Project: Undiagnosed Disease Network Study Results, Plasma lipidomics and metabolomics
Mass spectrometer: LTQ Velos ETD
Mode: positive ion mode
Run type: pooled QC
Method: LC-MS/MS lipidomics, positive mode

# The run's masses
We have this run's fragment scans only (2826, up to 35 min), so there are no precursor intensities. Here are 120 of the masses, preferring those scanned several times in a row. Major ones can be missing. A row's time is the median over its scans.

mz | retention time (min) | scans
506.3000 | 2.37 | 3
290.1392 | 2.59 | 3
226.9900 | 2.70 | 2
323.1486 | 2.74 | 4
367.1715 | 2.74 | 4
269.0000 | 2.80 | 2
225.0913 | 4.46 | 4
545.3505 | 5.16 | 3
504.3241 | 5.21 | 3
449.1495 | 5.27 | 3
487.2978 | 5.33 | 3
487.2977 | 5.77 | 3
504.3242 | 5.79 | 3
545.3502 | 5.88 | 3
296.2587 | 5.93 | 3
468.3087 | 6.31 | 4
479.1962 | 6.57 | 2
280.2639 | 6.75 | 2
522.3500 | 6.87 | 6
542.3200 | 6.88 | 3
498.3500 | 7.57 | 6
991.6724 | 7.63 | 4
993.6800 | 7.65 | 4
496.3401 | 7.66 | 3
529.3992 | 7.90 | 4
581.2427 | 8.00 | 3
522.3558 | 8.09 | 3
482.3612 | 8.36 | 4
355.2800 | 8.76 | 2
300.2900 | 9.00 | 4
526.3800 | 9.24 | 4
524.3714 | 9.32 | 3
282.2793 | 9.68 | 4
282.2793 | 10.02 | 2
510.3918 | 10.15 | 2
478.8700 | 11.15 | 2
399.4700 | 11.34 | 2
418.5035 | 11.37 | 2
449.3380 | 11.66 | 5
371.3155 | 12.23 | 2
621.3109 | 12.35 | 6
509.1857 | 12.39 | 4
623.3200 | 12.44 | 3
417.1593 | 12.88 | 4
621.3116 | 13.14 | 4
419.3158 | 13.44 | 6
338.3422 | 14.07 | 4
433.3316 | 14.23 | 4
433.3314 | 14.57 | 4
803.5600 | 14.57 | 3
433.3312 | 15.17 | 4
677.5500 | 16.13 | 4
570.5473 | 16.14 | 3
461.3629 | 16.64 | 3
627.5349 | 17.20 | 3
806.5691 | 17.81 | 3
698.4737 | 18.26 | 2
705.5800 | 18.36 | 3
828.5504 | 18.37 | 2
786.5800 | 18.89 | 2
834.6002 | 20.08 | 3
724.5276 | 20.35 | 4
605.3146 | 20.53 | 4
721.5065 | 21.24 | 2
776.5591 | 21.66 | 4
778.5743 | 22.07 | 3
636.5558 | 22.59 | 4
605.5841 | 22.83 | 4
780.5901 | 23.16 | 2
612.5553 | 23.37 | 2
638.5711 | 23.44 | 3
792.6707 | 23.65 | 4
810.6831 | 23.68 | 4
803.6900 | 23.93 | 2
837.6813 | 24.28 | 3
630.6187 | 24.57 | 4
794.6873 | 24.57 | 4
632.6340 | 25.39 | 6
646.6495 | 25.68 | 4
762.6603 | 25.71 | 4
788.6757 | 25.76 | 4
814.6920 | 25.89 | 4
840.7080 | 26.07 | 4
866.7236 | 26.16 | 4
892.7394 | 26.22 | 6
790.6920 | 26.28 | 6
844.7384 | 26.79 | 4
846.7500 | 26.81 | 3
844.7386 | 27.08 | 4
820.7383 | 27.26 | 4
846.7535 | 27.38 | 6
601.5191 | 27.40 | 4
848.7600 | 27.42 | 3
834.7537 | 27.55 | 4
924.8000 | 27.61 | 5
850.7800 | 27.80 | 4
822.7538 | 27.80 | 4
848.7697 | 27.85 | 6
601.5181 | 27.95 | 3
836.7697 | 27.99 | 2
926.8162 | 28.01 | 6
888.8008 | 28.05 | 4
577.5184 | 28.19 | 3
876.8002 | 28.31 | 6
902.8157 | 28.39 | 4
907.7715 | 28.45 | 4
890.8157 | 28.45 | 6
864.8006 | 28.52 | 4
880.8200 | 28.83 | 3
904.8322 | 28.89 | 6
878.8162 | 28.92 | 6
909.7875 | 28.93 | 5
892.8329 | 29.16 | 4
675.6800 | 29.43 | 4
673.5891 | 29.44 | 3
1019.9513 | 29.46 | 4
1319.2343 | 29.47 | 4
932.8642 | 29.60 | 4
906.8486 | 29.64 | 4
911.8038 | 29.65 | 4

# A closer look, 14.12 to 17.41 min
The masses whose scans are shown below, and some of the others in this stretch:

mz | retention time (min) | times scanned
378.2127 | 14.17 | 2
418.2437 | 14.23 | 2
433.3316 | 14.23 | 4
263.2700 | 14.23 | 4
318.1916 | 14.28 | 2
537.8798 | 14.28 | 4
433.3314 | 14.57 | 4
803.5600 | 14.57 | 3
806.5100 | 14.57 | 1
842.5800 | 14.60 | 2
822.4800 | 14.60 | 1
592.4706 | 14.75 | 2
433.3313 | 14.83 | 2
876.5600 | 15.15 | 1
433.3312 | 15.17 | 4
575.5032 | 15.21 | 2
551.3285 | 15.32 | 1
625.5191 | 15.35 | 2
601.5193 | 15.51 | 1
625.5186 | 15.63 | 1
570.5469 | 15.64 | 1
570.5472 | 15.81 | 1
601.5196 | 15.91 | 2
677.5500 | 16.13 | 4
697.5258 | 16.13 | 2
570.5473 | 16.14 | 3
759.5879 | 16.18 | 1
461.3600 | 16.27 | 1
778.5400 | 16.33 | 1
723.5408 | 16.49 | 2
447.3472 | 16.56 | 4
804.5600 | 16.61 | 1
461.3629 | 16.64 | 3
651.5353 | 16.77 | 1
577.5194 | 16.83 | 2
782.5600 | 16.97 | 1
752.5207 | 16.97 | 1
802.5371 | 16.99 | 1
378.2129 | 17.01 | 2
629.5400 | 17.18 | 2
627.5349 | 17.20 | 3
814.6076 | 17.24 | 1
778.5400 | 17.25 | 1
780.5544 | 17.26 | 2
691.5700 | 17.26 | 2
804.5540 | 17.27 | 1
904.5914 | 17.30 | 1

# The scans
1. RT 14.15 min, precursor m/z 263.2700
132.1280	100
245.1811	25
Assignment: Ion formula probably C14H35N2O2+. A better scan would help confirm this. Much of the strong signal is not assigned to this ion.

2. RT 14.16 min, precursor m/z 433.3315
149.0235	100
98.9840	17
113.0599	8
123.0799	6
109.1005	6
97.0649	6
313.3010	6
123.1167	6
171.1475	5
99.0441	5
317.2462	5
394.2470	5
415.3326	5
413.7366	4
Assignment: Ion formula probably C27H45O4+.
Fragment ions:
317.2462 C21H33O2+
149.0235 C8H5O3+
123.1167 C9H15+
123.0799 C8H11O+
113.0599 C6H9O2+
109.1005 C8H13+
99.0441 C5H7O2+
97.0649 C6H9O+

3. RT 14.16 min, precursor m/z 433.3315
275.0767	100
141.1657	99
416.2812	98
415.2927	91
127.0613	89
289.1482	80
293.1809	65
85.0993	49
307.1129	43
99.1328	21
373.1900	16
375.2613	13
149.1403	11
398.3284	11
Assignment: Ion formula probably C27H45O4+. A better scan would help confirm this. Much of the strong signal is not assigned to this ion.

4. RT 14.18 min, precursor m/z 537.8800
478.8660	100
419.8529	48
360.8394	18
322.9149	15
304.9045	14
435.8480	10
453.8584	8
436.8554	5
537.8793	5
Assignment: Likely inorganic or metal-containing ion.

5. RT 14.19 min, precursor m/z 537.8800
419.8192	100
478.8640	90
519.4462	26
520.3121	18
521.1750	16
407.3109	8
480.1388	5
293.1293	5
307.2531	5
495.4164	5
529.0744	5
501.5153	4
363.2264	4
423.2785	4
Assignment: Likely inorganic or metal-containing ion.

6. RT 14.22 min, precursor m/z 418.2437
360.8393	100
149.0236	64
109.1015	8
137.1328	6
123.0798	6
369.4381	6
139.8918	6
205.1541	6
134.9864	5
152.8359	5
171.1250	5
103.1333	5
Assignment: Low-mass fragments fit 137.1328 C10H17+, 109.1015 C8H13+.

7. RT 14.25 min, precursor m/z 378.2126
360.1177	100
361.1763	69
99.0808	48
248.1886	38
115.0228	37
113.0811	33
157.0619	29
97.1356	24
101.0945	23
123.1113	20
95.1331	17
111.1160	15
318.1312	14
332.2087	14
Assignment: Low-mass fragments fit 99.0808 C6H11O+.

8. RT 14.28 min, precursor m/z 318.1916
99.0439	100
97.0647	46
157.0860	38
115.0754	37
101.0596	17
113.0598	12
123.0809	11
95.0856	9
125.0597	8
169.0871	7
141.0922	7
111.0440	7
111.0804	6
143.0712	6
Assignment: Ion C15H28NO6+, likely [M+NH4]+ of C15H24O6; structure open.
Candidates for C15H24O6 [M+NH4]+, with the chance of each:
0.11 CC=COC1C(C2COC(C)(C)O2)OC2OC(C)(C)OC21
0.89 other
Fragment ions:
157.0860 C8H13O3+
143.0712 C7H11O3+
125.0597 C7H9O2+
123.0809 C8H11O+
115.0754 C6H11O2+
113.0598 C6H9O2+
111.0804 C7H11O+
111.0440 C6H7O2+
101.0596 C5H9O2+
99.0439 C5H7O2+
97.0647 C6H9O+
95.0856 C7H11+

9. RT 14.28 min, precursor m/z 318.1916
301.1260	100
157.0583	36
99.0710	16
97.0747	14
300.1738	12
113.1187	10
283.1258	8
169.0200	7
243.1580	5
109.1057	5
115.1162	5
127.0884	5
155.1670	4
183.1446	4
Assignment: Ion formula probably C15H28NO6+. A better scan would help confirm this. Much of the strong signal is not assigned to this ion.

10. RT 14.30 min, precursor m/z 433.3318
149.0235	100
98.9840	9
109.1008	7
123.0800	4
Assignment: Ion formula probably C27H45O4+. A better scan would help confirm this.
Fragment ions:
149.0235 C8H5O3+
123.0800 C8H11O+
109.1008 C8H13+

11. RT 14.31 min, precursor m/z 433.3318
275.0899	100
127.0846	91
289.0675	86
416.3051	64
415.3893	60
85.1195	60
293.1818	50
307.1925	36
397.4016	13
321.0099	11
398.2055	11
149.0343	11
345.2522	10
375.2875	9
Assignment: Ion formula probably C27H45O4+. A better scan would help confirm this. Much of the strong signal is not assigned to this ion.

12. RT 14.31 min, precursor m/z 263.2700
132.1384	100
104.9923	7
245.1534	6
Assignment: Ion formula probably C14H35N2O2+.
Fragment ions:
132.1384 C7H18NO+

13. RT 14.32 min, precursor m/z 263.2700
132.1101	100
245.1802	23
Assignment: Ion formula probably C14H35N2O2+. A better scan would help confirm this. Much of the strong signal is not assigned to this ion.

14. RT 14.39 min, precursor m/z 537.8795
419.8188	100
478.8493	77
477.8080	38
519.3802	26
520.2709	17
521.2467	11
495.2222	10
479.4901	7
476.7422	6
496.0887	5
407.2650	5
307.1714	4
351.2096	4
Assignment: Likely inorganic or metal-containing ion. A better scan would help confirm this.

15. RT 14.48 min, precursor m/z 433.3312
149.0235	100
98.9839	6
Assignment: Ion formula probably C27H45O4+.
Fragment ions:
149.0235 C8H5O3+

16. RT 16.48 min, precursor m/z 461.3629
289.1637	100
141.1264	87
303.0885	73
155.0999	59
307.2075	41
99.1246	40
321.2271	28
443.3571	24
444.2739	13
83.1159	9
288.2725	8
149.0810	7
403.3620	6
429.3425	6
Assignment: Ion formula probably C29H49O4+. A better scan would help confirm this. Much of the strong signal is not assigned to this ion.

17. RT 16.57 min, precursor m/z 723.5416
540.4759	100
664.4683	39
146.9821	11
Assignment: A weak lead: SM 34:2;O2, C39H77N2O6P, [M+Na]+.
Fragment ions:
664.4683 C36H68NNaO6P+
146.9821 C2H5NaO4P+

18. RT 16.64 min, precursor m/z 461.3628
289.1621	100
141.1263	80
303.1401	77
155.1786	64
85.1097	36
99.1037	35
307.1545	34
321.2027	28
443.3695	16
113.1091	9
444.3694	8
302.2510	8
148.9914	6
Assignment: The ion is C29H49O4+. A better scan would help confirm this. Much of the strong signal is not assigned to this ion.

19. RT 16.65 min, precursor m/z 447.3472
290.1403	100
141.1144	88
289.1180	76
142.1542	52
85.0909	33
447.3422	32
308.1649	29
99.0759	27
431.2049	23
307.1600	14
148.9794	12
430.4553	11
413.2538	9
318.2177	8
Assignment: Ion formula probably C28H47O4+. A better scan would help confirm this. Much of the strong signal is not assigned to this ion.

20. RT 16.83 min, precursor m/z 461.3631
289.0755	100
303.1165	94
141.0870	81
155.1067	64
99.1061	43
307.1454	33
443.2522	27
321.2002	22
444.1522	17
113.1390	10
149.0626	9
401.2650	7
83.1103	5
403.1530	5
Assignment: Ion formula probably C29H49O4+. A better scan would help confirm this. Much of the strong signal is not assigned to this ion.

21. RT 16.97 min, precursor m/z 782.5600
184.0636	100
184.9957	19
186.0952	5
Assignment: Ion formula probably C44H79NO8P+. The selected precursor is its M+2 isotope peak.

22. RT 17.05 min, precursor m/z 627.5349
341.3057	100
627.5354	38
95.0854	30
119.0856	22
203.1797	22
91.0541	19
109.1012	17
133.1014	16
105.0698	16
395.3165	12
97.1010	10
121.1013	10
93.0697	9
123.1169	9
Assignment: Ion formula probably C41H71O4+.
Fragment ions:
627.5354 precursor
395.3165 C24H43O4+
341.3057 C21H41O3+
203.1797 C15H23+
133.1014 C10H13+
123.1169 C9H15+
121.1013 C9H13+
119.0856 C9H11+
109.1012 C8H13+
105.0698 C8H9+
97.1010 C7H13+
95.0854 C7H11+
93.0697 C7H9+
91.0541 C7H7+

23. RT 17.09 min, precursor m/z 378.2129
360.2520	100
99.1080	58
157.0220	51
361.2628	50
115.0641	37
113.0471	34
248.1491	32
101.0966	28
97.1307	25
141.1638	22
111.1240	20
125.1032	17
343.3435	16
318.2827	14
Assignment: Low-mass fragments fit 141.1638 C10H21+, 101.0966 C6H13O+.

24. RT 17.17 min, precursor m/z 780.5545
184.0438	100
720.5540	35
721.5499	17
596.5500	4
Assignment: Ion formula probably C44H79NO8P+. Class: Glycerophospholipids.

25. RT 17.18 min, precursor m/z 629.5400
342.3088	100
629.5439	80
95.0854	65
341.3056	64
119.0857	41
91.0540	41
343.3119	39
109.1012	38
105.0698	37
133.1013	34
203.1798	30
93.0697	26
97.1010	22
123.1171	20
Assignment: Low-mass fragments fit 133.1013 C10H13+, 123.1171 C9H15+, 119.0857 C9H11+, 109.1012 C8H13+, 105.0698 C8H9+, 97.1010 C7H13+, 95.0854 C7H11+, 93.0697 C7H9+, 91.0540 C7H7+.

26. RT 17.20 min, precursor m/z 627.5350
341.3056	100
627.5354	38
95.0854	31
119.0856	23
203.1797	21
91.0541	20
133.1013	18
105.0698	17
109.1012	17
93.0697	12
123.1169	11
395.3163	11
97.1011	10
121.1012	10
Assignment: Ion formula probably C41H71O4+.
Fragment ions:
627.5354 precursor
395.3163 C24H43O4+
341.3056 C21H41O3+
203.1797 C15H23+
133.1013 C10H13+
123.1169 C9H15+
121.1012 C9H13+
119.0856 C9H11+
109.1012 C8H13+
105.0698 C8H9+
97.1011 C7H13+
95.0854 C7H11+
93.0697 C7H9+
91.0541 C7H7+

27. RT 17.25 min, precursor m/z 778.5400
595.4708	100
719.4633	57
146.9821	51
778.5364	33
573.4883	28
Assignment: Ion formula probably C42H78NNaO8P+. Class: Glycerophospholipids.
Fragment ions:
778.5364 precursor
719.4633 C39H69NaO8P+
573.4883 C37H65O4+
146.9821 C2H5NaO4P+

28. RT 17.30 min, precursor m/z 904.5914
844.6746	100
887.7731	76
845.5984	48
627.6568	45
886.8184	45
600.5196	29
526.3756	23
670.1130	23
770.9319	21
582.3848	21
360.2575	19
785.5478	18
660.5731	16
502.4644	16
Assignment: Ion formula probably C47H87NO13P+.

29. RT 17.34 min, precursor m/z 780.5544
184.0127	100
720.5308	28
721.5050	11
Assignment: Ion C44H79NO8P+, likely [M+H]+ of C44H78NO8P; structure open. Class: Glycerophospholipids.
Fragment ions:
721.5050 C41H72NO7P+•
720.5308 C42H75NO6P+

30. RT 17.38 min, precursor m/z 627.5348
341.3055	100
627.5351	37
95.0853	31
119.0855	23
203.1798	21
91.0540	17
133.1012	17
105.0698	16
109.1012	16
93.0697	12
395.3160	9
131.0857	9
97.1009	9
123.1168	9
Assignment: Ion formula probably C41H71O4+.
Fragment ions:
627.5351 precursor
395.3160 C24H43O4+
341.3055 C21H41O3+
203.1798 C15H23+
133.1012 C10H13+
131.0857 C10H11+
123.1168 C9H15+
119.0855 C9H11+
109.1012 C8H13+
105.0698 C8H9+
97.1009 C7H13+
95.0853 C7H11+
93.0697 C7H9+
91.0540 C7H7+

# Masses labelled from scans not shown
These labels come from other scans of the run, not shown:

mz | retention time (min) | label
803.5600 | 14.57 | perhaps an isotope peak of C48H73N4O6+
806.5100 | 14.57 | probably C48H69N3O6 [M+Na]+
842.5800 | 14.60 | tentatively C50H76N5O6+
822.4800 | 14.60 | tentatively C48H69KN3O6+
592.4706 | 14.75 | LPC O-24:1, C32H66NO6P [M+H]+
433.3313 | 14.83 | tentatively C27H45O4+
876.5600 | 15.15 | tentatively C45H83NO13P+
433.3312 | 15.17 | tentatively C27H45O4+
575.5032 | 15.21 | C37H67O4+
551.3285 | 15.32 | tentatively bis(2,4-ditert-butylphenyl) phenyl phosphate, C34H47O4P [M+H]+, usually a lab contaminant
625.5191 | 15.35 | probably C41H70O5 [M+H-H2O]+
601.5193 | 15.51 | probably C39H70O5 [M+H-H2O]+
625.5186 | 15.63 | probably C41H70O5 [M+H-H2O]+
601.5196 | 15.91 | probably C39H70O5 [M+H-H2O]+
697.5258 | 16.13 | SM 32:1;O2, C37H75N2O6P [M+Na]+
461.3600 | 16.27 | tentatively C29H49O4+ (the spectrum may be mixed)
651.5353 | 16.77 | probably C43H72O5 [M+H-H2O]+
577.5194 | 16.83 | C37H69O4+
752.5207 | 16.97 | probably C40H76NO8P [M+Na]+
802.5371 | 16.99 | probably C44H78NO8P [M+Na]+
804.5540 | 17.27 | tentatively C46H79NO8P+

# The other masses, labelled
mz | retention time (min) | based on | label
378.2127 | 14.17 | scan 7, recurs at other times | unknown (perhaps background, or a peak's tail)
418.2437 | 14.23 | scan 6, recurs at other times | unknown (perhaps background, or a peak's tail)
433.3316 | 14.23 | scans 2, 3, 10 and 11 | tentatively C27H45O4+
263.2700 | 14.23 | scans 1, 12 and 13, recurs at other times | tentatively C14H35N2O2+ (the spectrum may be mixed) (perhaps background, or a peak's tail)
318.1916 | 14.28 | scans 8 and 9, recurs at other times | probably C15H24O6 [M+NH4]+ (perhaps background, or a peak's tail)
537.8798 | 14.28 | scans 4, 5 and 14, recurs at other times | probably an inorganic or metal-containing ion (perhaps background, or a peak's tail)
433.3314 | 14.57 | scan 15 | tentatively C27H45O4+
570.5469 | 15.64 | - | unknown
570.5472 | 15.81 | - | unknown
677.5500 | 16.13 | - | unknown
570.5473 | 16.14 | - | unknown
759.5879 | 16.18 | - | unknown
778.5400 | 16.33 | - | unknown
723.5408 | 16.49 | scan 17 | tentatively SM 34:2;O2, C39H77N2O6P [M+Na]+
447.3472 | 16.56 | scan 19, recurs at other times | tentatively C28H47O4+ (the spectrum may be mixed) (perhaps background, or a peak's tail)
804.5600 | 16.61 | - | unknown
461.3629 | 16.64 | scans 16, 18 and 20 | tentatively C29H49O4+ (the spectrum may be mixed)
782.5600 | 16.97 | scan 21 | perhaps an isotope peak of C44H79NO8P+
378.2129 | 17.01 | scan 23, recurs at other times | unknown (perhaps background, or a peak's tail)
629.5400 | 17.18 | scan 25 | unknown
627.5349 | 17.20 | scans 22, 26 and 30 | tentatively C41H71O4+
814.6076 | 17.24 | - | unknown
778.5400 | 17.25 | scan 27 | tentatively C42H78NNaO8P+
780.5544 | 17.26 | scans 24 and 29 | probably C44H78NO8P [M+H]+
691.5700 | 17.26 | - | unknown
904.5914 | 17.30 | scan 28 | tentatively C47H87NO13P+